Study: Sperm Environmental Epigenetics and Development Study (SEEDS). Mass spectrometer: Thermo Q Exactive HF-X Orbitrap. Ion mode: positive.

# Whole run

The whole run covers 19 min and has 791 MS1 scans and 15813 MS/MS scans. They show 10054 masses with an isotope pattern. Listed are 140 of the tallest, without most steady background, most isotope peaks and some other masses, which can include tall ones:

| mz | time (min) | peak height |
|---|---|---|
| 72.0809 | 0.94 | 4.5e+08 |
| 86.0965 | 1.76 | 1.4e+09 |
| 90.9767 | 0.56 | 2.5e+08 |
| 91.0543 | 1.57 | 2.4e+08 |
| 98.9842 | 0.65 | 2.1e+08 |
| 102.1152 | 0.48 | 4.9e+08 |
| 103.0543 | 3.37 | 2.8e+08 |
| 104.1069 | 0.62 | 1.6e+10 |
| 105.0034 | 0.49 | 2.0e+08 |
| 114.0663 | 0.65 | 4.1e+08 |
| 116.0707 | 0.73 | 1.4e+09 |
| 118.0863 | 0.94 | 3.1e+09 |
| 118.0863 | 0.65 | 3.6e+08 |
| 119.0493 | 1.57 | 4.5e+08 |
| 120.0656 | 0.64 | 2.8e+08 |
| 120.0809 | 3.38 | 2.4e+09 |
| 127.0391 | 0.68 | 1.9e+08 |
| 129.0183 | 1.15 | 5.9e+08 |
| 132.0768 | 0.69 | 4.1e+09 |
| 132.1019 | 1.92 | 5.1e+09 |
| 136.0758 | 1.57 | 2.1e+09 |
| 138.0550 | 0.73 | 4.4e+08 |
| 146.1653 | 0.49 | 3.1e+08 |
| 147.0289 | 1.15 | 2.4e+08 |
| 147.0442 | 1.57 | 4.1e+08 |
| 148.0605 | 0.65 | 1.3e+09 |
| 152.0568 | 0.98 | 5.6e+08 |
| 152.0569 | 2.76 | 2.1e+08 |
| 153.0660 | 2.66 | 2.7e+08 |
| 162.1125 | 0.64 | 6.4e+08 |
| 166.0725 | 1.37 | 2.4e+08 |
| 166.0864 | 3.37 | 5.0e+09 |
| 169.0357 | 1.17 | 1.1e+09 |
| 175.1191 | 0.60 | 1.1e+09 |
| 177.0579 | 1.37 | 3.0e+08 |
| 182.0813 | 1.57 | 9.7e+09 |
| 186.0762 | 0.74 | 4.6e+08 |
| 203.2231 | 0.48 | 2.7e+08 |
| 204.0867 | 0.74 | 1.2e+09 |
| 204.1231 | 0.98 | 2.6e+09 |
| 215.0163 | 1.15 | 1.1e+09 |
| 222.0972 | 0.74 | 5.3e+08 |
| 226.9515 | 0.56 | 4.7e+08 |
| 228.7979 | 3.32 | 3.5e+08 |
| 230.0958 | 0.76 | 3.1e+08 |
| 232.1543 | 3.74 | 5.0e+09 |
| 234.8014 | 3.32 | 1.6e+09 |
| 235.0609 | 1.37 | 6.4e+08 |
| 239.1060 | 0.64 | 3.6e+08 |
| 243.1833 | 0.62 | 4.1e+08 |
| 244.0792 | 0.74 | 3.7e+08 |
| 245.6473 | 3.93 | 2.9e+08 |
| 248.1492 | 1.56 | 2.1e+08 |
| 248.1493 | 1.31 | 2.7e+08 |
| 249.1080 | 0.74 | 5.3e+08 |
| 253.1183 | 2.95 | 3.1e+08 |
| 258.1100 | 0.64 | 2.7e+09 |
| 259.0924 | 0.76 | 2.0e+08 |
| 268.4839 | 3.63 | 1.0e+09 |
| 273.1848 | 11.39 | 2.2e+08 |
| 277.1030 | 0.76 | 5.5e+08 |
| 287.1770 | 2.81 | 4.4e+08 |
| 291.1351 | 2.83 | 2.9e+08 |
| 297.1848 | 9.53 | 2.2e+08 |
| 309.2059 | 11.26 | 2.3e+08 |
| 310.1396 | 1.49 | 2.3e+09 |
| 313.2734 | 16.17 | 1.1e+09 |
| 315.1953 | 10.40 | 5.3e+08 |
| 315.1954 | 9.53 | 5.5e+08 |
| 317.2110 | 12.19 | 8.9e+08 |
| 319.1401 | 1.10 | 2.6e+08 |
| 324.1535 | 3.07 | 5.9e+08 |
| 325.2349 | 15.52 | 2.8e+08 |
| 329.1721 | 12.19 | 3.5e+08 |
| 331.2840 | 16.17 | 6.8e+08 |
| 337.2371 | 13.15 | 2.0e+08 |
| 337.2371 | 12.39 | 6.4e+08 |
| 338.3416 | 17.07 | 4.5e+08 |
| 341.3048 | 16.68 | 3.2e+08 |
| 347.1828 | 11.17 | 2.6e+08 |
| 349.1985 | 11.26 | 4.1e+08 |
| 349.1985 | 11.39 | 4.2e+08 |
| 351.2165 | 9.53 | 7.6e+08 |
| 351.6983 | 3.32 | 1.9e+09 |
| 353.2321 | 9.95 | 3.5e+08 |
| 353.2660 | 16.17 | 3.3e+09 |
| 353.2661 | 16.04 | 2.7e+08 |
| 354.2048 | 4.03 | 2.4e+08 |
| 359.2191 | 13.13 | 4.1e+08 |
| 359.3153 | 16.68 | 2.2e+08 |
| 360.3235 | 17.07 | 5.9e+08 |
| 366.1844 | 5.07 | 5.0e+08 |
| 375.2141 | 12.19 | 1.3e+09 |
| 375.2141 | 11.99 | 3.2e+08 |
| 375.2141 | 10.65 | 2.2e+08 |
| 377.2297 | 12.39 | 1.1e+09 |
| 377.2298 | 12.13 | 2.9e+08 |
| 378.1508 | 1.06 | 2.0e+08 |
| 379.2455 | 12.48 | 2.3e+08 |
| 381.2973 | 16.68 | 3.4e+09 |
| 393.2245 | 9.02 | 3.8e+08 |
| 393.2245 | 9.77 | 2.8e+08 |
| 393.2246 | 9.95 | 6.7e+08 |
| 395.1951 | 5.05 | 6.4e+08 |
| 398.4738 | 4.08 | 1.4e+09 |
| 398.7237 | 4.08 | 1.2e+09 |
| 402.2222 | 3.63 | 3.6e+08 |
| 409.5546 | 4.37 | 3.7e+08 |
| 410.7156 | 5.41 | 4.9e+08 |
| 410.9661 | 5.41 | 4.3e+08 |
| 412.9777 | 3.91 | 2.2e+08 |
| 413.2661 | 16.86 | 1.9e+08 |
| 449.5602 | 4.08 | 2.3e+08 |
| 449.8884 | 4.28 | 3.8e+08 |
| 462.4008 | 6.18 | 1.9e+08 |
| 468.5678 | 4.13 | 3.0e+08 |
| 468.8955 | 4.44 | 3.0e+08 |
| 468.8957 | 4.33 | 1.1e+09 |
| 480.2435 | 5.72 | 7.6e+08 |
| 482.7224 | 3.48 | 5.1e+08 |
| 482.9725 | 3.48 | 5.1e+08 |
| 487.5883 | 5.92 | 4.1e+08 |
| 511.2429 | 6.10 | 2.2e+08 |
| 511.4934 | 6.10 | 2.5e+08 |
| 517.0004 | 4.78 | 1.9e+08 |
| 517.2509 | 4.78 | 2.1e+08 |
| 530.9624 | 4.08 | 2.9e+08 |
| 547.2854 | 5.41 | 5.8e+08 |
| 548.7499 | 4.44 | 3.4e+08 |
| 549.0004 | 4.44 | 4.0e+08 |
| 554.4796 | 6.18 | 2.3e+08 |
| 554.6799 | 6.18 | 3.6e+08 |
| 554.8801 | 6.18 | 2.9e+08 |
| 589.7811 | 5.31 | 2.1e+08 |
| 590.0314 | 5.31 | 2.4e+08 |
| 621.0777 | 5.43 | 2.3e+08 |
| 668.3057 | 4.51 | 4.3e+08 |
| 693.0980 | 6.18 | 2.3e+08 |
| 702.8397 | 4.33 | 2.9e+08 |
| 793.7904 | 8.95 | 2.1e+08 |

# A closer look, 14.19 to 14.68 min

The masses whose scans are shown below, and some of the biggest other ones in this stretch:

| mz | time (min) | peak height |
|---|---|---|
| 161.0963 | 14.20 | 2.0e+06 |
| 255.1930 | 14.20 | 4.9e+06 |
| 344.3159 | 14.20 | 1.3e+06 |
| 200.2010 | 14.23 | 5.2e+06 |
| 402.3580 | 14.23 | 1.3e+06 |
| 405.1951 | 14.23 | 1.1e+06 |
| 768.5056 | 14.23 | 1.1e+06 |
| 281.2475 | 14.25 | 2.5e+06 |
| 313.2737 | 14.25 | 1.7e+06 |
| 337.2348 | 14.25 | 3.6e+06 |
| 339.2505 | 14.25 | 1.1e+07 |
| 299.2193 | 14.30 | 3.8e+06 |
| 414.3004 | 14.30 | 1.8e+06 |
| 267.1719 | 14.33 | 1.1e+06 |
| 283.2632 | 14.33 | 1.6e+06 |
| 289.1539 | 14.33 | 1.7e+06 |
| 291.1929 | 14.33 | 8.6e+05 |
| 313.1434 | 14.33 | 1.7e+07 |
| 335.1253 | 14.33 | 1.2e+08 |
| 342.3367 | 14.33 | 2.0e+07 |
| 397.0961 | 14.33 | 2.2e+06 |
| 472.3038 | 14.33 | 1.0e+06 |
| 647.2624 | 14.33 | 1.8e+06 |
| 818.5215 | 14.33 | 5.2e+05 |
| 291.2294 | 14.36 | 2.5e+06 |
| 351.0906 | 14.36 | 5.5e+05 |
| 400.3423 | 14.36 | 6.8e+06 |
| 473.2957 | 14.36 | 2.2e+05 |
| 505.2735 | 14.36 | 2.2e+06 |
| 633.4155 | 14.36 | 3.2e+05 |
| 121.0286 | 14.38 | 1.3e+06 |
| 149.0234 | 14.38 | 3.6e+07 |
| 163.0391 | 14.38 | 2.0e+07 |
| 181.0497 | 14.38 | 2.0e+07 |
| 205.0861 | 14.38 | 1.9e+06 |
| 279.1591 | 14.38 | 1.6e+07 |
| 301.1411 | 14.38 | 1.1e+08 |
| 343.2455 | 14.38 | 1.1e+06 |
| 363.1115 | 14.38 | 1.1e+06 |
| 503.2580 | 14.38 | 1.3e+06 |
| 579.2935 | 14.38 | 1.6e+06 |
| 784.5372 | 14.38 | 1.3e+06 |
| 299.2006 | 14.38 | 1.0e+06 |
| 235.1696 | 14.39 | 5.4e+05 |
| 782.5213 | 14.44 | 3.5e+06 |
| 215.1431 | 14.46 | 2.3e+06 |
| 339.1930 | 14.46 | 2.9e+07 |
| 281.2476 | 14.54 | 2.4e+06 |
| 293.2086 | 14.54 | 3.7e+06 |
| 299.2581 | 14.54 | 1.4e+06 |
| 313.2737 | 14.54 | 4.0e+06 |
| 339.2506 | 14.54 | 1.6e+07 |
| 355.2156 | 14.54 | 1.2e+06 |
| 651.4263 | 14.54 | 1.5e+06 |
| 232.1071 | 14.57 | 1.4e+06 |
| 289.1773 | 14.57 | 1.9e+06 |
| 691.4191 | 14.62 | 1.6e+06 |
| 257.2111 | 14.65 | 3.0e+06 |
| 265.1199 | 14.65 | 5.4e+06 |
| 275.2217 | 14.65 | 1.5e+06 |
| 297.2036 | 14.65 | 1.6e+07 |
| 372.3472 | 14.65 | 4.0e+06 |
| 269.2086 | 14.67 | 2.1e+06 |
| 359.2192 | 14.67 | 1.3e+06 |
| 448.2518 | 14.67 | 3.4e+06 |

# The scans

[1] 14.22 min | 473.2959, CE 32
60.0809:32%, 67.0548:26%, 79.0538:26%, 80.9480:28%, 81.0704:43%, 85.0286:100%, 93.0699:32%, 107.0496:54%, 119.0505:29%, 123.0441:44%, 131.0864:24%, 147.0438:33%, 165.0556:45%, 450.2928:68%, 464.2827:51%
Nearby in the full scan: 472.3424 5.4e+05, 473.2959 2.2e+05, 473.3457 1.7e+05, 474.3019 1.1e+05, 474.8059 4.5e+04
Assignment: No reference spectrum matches. No formula scored well. Fragments with one fitting formula: 123.0441 C7H7O2+, 107.0496 C7H7O+, 85.0286 C4H5O2+, 81.0704 C6H9+, 60.0809 C3H10N+. Often a marker: 85.0286 (the acylcarnitine marker); isomers are possible.

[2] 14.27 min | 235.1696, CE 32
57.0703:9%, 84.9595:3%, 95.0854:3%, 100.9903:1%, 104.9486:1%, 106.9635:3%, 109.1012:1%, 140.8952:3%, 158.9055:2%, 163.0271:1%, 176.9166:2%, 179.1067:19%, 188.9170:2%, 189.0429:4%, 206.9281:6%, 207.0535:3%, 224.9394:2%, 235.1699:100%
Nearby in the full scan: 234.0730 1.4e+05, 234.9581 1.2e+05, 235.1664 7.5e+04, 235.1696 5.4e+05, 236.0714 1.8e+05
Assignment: Assigned product ions: 179.1067 C11H15O2+, 95.0854 C7H11+, 57.0703 C4H9+. The ion is C15H23O2+. (p = 0.94).
Structure candidates for C15H22O2 [M+H]+, most likely first:
  3,5-Ditert-butyl-4-hydroxybenzaldehyde, CC(C)(C)c1cc(C=O)cc(C(C)(C)C)c1O (0.07)
  3,5-Di-tert-butylsalicylaldehyde, CC(C)(C)c1cc(C=O)c(O)c(C(C)(C)C)c1 (0.05)
  none of these (0.88)

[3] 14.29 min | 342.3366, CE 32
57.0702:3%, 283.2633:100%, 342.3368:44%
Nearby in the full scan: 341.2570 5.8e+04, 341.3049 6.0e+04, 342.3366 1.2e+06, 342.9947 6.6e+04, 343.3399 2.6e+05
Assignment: [M]+ of C21H44NO2; a weak lead is hexadecanoylcholine, CCCCCCCCCCCCCCCC(=O)OCC[N+](C)(C)C or something close to it. (p = 0.52).
Structure candidates for C21H44NO2 [M]+, most likely first:
  hexadecanoylcholine, CCCCCCCCCCCCCCCC(=O)OCC[N+](C)(C)C (0.42)
  none of these (0.58)

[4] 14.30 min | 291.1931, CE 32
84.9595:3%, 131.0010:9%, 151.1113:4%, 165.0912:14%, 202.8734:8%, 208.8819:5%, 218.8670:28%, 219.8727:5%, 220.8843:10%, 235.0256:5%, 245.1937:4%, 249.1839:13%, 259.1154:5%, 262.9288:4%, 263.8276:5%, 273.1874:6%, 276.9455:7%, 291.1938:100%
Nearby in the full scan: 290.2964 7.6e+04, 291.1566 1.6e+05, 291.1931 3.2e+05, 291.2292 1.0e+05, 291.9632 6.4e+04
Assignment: The ion is C16H28NaO3+. Another ion of the same compound would help confirm this. The spectrum may be mixed.

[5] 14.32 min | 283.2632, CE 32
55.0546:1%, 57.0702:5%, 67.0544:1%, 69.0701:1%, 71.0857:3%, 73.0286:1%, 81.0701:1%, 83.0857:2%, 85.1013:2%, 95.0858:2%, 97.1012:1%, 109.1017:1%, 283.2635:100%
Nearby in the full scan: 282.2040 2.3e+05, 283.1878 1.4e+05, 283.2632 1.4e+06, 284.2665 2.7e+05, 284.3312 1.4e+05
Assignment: Elutes with scan 3, whose fragments include this mass, so it may be a piece formed before the scan. Going by this scan only: The ion is C18H35O2+. (p = 1.00)

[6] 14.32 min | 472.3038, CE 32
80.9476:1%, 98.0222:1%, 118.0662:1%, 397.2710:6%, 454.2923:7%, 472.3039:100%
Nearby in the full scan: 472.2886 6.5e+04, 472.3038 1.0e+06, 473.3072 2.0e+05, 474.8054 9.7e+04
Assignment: Peaks explained: 454.2923 C26H41NNaO4+, 397.2710 C24H38NaO3+, 118.0662 C8H8N+. Tentatively glycodeoxycholic acid, CC(CCC(=O)NCC(=O)O)C1CCC2C3CCC4CC(O)CCC4(C)C3CC(O)C12C (C26H43NO5, [M+Na]+). (p = 0.51).
Structure candidates for C26H43NO5 [M+Na]+, most likely first:
  glycodeoxycholic acid, CC(CCC(=O)NCC(=O)O)C1CCC2C3CCC4CC(O)CCC4(C)C3CC(O)C12C (0.51)
  CC(CCC(=O)NCC(=O)O)C1CCC2C3C(O)CC4CCCCC4(C)C3CC(O)C12C (in silico) (0.05)
  Glycohyodeoxycholic acid, CC(CCC(=O)NCC(=O)O)C1CCC2C3CC(O)C4CC(O)CCC4(C)C3CCC12C (0.04)
  none of these (0.40)

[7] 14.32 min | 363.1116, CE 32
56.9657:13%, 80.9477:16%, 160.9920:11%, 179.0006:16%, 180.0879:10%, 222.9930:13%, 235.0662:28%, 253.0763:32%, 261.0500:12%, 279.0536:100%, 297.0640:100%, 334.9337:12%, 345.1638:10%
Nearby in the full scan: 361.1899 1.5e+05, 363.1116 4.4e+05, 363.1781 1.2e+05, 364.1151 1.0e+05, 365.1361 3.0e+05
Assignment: Reads as metal adduct ion. (p = 0.61)

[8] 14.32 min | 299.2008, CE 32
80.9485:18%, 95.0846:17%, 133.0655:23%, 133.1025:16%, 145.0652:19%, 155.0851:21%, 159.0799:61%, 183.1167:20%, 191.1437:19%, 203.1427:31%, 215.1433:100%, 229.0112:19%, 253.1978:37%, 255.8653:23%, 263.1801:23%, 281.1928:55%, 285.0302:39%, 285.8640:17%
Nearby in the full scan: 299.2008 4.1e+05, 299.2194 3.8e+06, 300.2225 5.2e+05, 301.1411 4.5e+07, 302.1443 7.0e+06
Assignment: Assigned product ions: 263.1801 C20H23+, 215.1433 C15H19O+, 203.1427 C14H19O+, 159.0799 C11H11O+. The ion is C20H27O2+. (p = 0.99).
Structure candidates for C20H26O2 [M+H]+, most likely first:
  Norethynodrel, C#CC1(O)CCC2C3CCC4=C(CCC(=O)C4)C3CCC21C (0.19)
  C=CC12CCc3cc(O)ccc3C1CCC1(C)C(O)CCC12 (0.04)
  none of these (0.77)

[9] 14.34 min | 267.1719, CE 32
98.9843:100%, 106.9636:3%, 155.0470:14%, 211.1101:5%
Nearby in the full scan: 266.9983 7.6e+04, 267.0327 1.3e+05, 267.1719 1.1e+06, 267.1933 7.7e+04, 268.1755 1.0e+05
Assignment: Assigned product ions: 155.0470 C4H12O4P+, 98.9843 H4O4P+. [M+H]+ of C12H27O4P: Tributyl phosphate, CCCCOP(=O)(OCCCC)OCCCC. (p = 0.90).
Structure candidates for C12H27O4P [M+H]+, most likely first:
  Tributyl phosphate, CCCCOP(=O)(OCCCC)OCCCC (0.90)
  none of these (0.10)

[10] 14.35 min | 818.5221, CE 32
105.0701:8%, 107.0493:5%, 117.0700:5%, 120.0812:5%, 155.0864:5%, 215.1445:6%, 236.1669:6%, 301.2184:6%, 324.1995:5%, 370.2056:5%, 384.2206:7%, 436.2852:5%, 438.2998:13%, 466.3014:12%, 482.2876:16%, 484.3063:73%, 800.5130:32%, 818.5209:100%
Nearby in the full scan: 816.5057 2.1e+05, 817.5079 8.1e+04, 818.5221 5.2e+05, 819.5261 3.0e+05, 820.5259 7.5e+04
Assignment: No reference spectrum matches. No formula scored well. Mass differences fit H2O to 800.5130. Fragments with one fitting formula: 120.0812 C8H10N+, 117.0700 C9H9+, 107.0493 C7H7O+, 105.0701 C8H9+.

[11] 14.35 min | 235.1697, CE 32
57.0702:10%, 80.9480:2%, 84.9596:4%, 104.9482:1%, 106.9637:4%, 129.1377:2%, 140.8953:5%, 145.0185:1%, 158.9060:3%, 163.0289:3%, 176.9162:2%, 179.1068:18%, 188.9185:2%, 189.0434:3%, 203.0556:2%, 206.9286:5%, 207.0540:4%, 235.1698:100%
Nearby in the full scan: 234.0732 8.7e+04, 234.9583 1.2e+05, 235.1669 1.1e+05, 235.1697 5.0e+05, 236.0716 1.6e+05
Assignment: Tentative composition C15H23O2+. The spectrum may be mixed.

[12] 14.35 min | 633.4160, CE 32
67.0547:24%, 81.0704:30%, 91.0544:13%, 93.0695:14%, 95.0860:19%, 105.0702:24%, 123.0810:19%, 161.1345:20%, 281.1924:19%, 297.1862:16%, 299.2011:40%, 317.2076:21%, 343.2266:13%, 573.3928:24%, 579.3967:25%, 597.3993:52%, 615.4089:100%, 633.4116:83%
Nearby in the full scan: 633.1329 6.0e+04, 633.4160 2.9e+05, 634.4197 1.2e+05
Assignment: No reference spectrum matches. No formula scored well. Fragments with one fitting formula: 123.0810 C8H11O+, 105.0702 C8H9+, 95.0860 C7H11+, 81.0704 C6H9+, 67.0547 C5H7+.

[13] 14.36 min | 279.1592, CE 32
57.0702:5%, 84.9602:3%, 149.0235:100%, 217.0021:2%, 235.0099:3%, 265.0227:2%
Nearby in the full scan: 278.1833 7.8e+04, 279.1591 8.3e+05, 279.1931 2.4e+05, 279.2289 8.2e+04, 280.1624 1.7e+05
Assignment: Assigned product ions: 149.0235 C8H5O3+, 57.0702 C4H9+. [M+H]+ of C16H22O4; a weak lead is Dibutyl phthalate, CCCCOC(=O)c1ccccc1C(=O)OCCCC or something close to it. (p = 0.51) Likely class: Benzene and substituted derivatives.

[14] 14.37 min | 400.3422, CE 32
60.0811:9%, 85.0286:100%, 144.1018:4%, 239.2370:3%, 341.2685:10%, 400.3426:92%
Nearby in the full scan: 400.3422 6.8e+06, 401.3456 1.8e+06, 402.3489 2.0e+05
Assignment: The ion is C23H46NO4+. (p = 1.00)

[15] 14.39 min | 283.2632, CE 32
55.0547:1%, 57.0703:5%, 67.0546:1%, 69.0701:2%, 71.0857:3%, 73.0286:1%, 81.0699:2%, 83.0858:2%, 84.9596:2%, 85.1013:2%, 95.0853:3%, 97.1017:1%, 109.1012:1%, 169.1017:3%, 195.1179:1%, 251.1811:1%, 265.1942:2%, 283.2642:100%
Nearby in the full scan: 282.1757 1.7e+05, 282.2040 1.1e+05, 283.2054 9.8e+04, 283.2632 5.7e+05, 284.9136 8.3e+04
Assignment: Comes out with scan 3, which has this ion among its fragments, so it may be a piece broken off in the ion source. Without that clue: Peaks explained: 71.0857 C5H11+, 57.0703 C4H9+. The ion is C18H35O2+. (p = 1.00).
Structure candidates for C18H36O3 [M+H-H2O]+, most likely first:
  2-Hydroxyethyl palmitate, CCCCCCCCCCCCCCCC(=O)OCCO (0.28)
  none of these (0.72)

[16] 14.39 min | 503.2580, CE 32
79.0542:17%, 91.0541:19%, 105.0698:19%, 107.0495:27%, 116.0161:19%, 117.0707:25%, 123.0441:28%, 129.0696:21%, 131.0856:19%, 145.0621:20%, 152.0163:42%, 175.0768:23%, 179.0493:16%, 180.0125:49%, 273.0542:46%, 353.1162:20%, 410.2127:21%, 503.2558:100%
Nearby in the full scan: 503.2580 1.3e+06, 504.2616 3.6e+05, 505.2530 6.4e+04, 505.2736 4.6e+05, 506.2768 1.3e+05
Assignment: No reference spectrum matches. No formula scored well. Fragments with one fitting formula: 131.0856 C10H11+, 129.0696 C10H9+, 123.0441 C7H7O2+, 107.0495 C7H7O+, 91.0541 C7H7+. Often a marker: 91.0541 (benzyl or tropylium); isomers are possible.

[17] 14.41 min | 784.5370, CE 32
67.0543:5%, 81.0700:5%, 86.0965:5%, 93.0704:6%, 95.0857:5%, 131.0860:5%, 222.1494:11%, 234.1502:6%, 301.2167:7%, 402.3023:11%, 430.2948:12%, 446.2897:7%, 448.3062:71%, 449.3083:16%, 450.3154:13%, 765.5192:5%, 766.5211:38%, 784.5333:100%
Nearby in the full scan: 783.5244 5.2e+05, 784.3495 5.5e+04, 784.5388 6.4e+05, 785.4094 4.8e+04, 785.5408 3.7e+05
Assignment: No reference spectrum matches. No formula scored well. Fragments with one fitting formula: 95.0857 C7H11+, 93.0704 C7H9+, 86.0965 C5H12N+, 81.0700 C6H9+, 67.0543 C5H7+.

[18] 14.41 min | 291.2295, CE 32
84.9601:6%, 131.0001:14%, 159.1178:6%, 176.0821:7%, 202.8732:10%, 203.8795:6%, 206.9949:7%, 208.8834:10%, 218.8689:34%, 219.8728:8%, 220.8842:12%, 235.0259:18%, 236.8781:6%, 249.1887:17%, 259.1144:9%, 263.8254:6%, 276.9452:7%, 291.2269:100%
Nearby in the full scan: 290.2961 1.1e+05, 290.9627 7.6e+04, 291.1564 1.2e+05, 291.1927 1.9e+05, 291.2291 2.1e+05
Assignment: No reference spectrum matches. No formula scored well. The spectrum may be mixed.

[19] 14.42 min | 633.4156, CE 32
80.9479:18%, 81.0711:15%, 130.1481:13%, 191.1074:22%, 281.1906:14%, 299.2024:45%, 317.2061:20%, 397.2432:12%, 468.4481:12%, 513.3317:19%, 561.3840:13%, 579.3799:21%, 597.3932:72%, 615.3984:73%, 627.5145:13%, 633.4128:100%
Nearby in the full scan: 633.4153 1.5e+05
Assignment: Assigned product ions: 597.3932 C40H53O4+, 281.1906 C20H25O+, 191.1074 C12H15O2+. Tentative composition C40H57O6+.

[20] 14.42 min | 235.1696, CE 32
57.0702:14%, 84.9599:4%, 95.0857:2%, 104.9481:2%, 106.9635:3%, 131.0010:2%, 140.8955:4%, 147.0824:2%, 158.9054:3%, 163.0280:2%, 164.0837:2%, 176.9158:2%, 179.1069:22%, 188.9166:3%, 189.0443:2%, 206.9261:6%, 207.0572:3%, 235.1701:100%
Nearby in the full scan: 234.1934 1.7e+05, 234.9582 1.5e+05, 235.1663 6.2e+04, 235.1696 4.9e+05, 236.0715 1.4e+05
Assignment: Fragment formulas: 179.1069 C11H15O2+, 95.0857 C7H11+, 57.0702 C4H9+. Tentative composition C15H23O2+. (p = 0.86) The spectrum may be mixed.
Structure candidates for C15H22O2 [M+H]+, most likely first:
  3,5-Ditert-butyl-4-hydroxybenzaldehyde, CC(C)(C)c1cc(C=O)cc(C(C)(C)C)c1O (0.16)
  3,5-Di-tert-butylsalicylaldehyde, CC(C)(C)c1cc(C=O)c(O)c(C(C)(C)C)c1 (0.05)
  none of these (0.79)

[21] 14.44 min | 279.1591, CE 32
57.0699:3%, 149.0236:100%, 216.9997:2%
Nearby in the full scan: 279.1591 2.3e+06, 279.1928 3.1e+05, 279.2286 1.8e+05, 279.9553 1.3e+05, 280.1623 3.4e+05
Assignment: [M+H]+ of C16H22O4; a weak lead is Dibutyl phthalate, CCCCOC(=O)c1ccccc1C(=O)OCCCC or something close to it. (p = 0.67)

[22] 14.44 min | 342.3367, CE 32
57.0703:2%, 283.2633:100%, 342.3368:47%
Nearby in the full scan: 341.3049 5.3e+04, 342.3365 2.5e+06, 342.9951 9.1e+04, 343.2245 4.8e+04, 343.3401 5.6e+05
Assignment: [M]+ of C21H44NO2; a weak lead is hexadecanoylcholine, CCCCCCCCCCCCCCCC(=O)OCC[N+](C)(C)C or something close to it. (p = 0.52).
Structure candidates for C21H44NO2 [M]+, most likely first:
  hexadecanoylcholine, CCCCCCCCCCCCCCCC(=O)OCC[N+](C)(C)C (0.42)
  none of these (0.58)

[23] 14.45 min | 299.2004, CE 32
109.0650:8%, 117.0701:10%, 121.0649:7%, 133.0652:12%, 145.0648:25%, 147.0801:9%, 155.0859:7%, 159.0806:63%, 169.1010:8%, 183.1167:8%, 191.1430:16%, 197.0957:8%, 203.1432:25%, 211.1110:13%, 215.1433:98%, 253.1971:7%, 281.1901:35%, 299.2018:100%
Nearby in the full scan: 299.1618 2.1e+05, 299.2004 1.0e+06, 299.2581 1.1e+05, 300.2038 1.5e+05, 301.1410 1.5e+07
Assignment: The ion is C20H27O2+. (p = 1.00)

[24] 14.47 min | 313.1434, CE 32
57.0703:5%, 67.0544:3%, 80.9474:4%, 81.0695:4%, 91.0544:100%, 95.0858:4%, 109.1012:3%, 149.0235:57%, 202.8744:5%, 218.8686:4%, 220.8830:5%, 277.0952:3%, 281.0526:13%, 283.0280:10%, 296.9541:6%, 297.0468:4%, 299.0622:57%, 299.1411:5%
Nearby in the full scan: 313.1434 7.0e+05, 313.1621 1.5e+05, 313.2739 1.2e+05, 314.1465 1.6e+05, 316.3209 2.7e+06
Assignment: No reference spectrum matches. No formula scored well. Fragments with one fitting formula: 91.0544 C7H7+, 57.0703 C4H9+. Often a marker: 91.0544 (benzyl or tropylium); isomers are possible.

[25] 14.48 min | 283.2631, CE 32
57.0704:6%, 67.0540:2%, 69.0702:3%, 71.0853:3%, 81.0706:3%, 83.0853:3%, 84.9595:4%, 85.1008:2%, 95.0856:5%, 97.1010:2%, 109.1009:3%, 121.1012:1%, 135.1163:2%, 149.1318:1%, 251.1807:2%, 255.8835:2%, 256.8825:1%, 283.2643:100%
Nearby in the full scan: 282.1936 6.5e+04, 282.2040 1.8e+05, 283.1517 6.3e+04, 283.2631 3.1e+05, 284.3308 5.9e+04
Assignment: Appears at about the same time as scan 3, which has this ion among its fragments, so it may be a piece broken off in the ion source. From this scan alone: The ion is C18H35O2+. (p = 1.00)

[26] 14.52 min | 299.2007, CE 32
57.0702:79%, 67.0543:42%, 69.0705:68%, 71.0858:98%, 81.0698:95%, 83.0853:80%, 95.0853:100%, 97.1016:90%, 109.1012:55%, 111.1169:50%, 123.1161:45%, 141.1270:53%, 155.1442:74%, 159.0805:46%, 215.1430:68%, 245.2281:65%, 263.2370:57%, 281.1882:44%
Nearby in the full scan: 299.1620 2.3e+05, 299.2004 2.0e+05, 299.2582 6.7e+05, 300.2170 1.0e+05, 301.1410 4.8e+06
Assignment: The ion is C20H27O2+. (p = 1.00)

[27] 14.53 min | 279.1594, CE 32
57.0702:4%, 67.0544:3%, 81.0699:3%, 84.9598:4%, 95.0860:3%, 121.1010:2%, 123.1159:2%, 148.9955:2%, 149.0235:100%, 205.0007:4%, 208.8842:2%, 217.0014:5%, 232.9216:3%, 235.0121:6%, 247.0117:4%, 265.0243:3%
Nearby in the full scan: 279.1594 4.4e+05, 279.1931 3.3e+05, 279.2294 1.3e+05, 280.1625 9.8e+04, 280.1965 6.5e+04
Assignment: C16H23O4+; most likely C16H22O4 as [M+H]+. No structure assigned. (p = 0.90).
Structure candidates for C16H22O4 [M+H]+, most likely first:
  Dibutyl phthalate, CCCCOC(=O)c1ccccc1C(=O)OCCCC (0.35)
  O=C1CCC2(CC1)OOC1(O2)C2CC3CC(C2)CC1C3 (0.10)
  Octyl hydrogen phthalate, CCCCCCCCOC(=O)c1ccccc1C(=O)O (0.07)
  Butyl isobutyl phthalate, CCCCOC(=O)c1ccccc1C(=O)OCC(C)C (0.07)
  Diisobutyl phthalate, CC(C)COC(=O)c1ccccc1C(=O)OCC(C)C (0.05)
  none of these (0.36)

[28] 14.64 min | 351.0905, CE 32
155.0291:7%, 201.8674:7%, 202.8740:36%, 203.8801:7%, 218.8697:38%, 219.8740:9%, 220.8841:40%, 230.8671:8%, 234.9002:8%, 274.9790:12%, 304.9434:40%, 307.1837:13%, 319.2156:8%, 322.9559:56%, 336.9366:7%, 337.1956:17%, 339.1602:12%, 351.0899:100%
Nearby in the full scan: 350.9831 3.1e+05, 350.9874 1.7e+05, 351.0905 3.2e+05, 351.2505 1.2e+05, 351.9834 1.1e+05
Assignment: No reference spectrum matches. No formula scored well. The spectrum may be mixed.

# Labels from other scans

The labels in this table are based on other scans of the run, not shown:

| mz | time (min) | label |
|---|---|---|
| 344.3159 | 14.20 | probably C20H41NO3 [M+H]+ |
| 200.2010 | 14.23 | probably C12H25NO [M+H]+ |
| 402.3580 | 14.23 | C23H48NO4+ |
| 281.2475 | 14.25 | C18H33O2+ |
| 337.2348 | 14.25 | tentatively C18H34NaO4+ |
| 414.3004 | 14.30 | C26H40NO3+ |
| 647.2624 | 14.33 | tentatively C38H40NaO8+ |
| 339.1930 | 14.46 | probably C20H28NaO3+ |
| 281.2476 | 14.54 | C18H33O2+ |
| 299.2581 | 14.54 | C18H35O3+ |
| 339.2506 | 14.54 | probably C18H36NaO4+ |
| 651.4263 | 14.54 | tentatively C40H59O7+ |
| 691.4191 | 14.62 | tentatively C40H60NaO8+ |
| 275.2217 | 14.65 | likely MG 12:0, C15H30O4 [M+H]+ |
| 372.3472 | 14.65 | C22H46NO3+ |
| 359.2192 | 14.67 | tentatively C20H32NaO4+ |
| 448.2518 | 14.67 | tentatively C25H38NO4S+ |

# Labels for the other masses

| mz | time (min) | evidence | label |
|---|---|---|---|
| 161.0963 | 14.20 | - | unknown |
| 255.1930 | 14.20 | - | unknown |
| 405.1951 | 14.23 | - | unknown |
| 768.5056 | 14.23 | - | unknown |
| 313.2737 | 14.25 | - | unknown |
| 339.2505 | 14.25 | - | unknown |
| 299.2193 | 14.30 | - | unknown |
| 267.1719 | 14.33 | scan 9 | Tributyl phosphate, C12H27O4P [M+H]+, usually a lab contaminant |
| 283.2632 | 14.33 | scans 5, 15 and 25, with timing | C18H35O2+, probably an in-source fragment of the molecule that gives 342.3367 (tentatively hexadecanoylcholine or an isomer) |
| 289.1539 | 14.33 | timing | probably [M+Na]+ of the molecule that gives 267.1719 (Tributyl phosphate), usually a lab contaminant |
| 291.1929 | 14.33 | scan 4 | probably C16H28NaO3+ (the spectrum may be mixed) |
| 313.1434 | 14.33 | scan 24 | unknown |
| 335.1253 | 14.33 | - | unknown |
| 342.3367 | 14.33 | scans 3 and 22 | tentatively hexadecanoylcholine or an isomer, C21H44NO2 [M]+ |
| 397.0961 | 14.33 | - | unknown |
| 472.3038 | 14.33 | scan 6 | tentatively glycodeoxycholic acid, C26H43NO5 [M+Na]+ |
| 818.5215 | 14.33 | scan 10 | unknown |
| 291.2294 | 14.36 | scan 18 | unknown |
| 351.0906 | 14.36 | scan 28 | unknown |
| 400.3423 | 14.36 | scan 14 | C23H46NO4+ |
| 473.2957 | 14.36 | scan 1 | unknown |
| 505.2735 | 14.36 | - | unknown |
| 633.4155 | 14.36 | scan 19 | tentatively C40H57O6+ |
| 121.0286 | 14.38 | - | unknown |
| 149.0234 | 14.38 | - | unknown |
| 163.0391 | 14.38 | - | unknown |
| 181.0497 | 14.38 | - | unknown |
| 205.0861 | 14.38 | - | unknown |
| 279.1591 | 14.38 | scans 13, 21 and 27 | tentatively Dibutyl phthalate or an isomer, C16H22O4 [M+H]+, usually a lab contaminant |
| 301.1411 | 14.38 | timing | probably [M+Na]+ of the molecule that gives 279.1591 (tentatively Dibutyl phthalate or an isomer), usually a lab contaminant |
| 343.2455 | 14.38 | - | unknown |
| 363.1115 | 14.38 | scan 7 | probably a metal adduct ion |
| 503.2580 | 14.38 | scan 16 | unknown |
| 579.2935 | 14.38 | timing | probably [2M+Na]+ of the molecule that gives 279.1591 (tentatively Dibutyl phthalate or an isomer), usually a lab contaminant |
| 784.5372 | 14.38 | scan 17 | unknown |
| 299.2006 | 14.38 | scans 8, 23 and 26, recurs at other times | C20H27O2+ (perhaps background, or a peak's tail) |
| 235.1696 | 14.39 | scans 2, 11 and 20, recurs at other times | C15H23O2+ (perhaps background, or a peak's tail) |
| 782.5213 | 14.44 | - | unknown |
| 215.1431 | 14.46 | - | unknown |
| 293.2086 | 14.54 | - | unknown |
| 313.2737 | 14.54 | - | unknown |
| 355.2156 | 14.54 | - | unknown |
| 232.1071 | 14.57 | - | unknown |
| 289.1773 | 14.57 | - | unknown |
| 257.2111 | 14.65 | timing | probably [M+H-H2O]+ of the molecule that gives 275.2217 (likely MG 12:0) |
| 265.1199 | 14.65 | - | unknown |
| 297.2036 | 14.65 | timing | probably [M+Na]+ of the molecule that gives 275.2217 (likely MG 12:0) |
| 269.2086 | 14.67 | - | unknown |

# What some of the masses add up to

- At 14.33 min, 2 masses probably come from one molecule, Tributyl phosphate (C12H27O4P), usually a lab contaminant: 267.1719 [M+H]+ and 289.1539 [M+Na]+.
- At 14.33 min, 2 masses probably come from one molecule, tentatively hexadecanoylcholine or an isomer (C21H44NO2): 342.3367 [M]+ and 283.2632 fragment.
- At 14.38 min, 3 masses probably come from one molecule, tentatively Dibutyl phthalate or an isomer (C16H22O4), usually a lab contaminant: 279.1591 [M+H]+, 301.1411 [M+Na]+ and 579.2935 [2M+Na]+.
- At 14.65 min, 3 masses probably come from one molecule, likely MG 12:0 (C15H30O4): 275.2217 [M+H]+, 297.2036 [M+Na]+ and 257.2111 [M+H-H2O]+.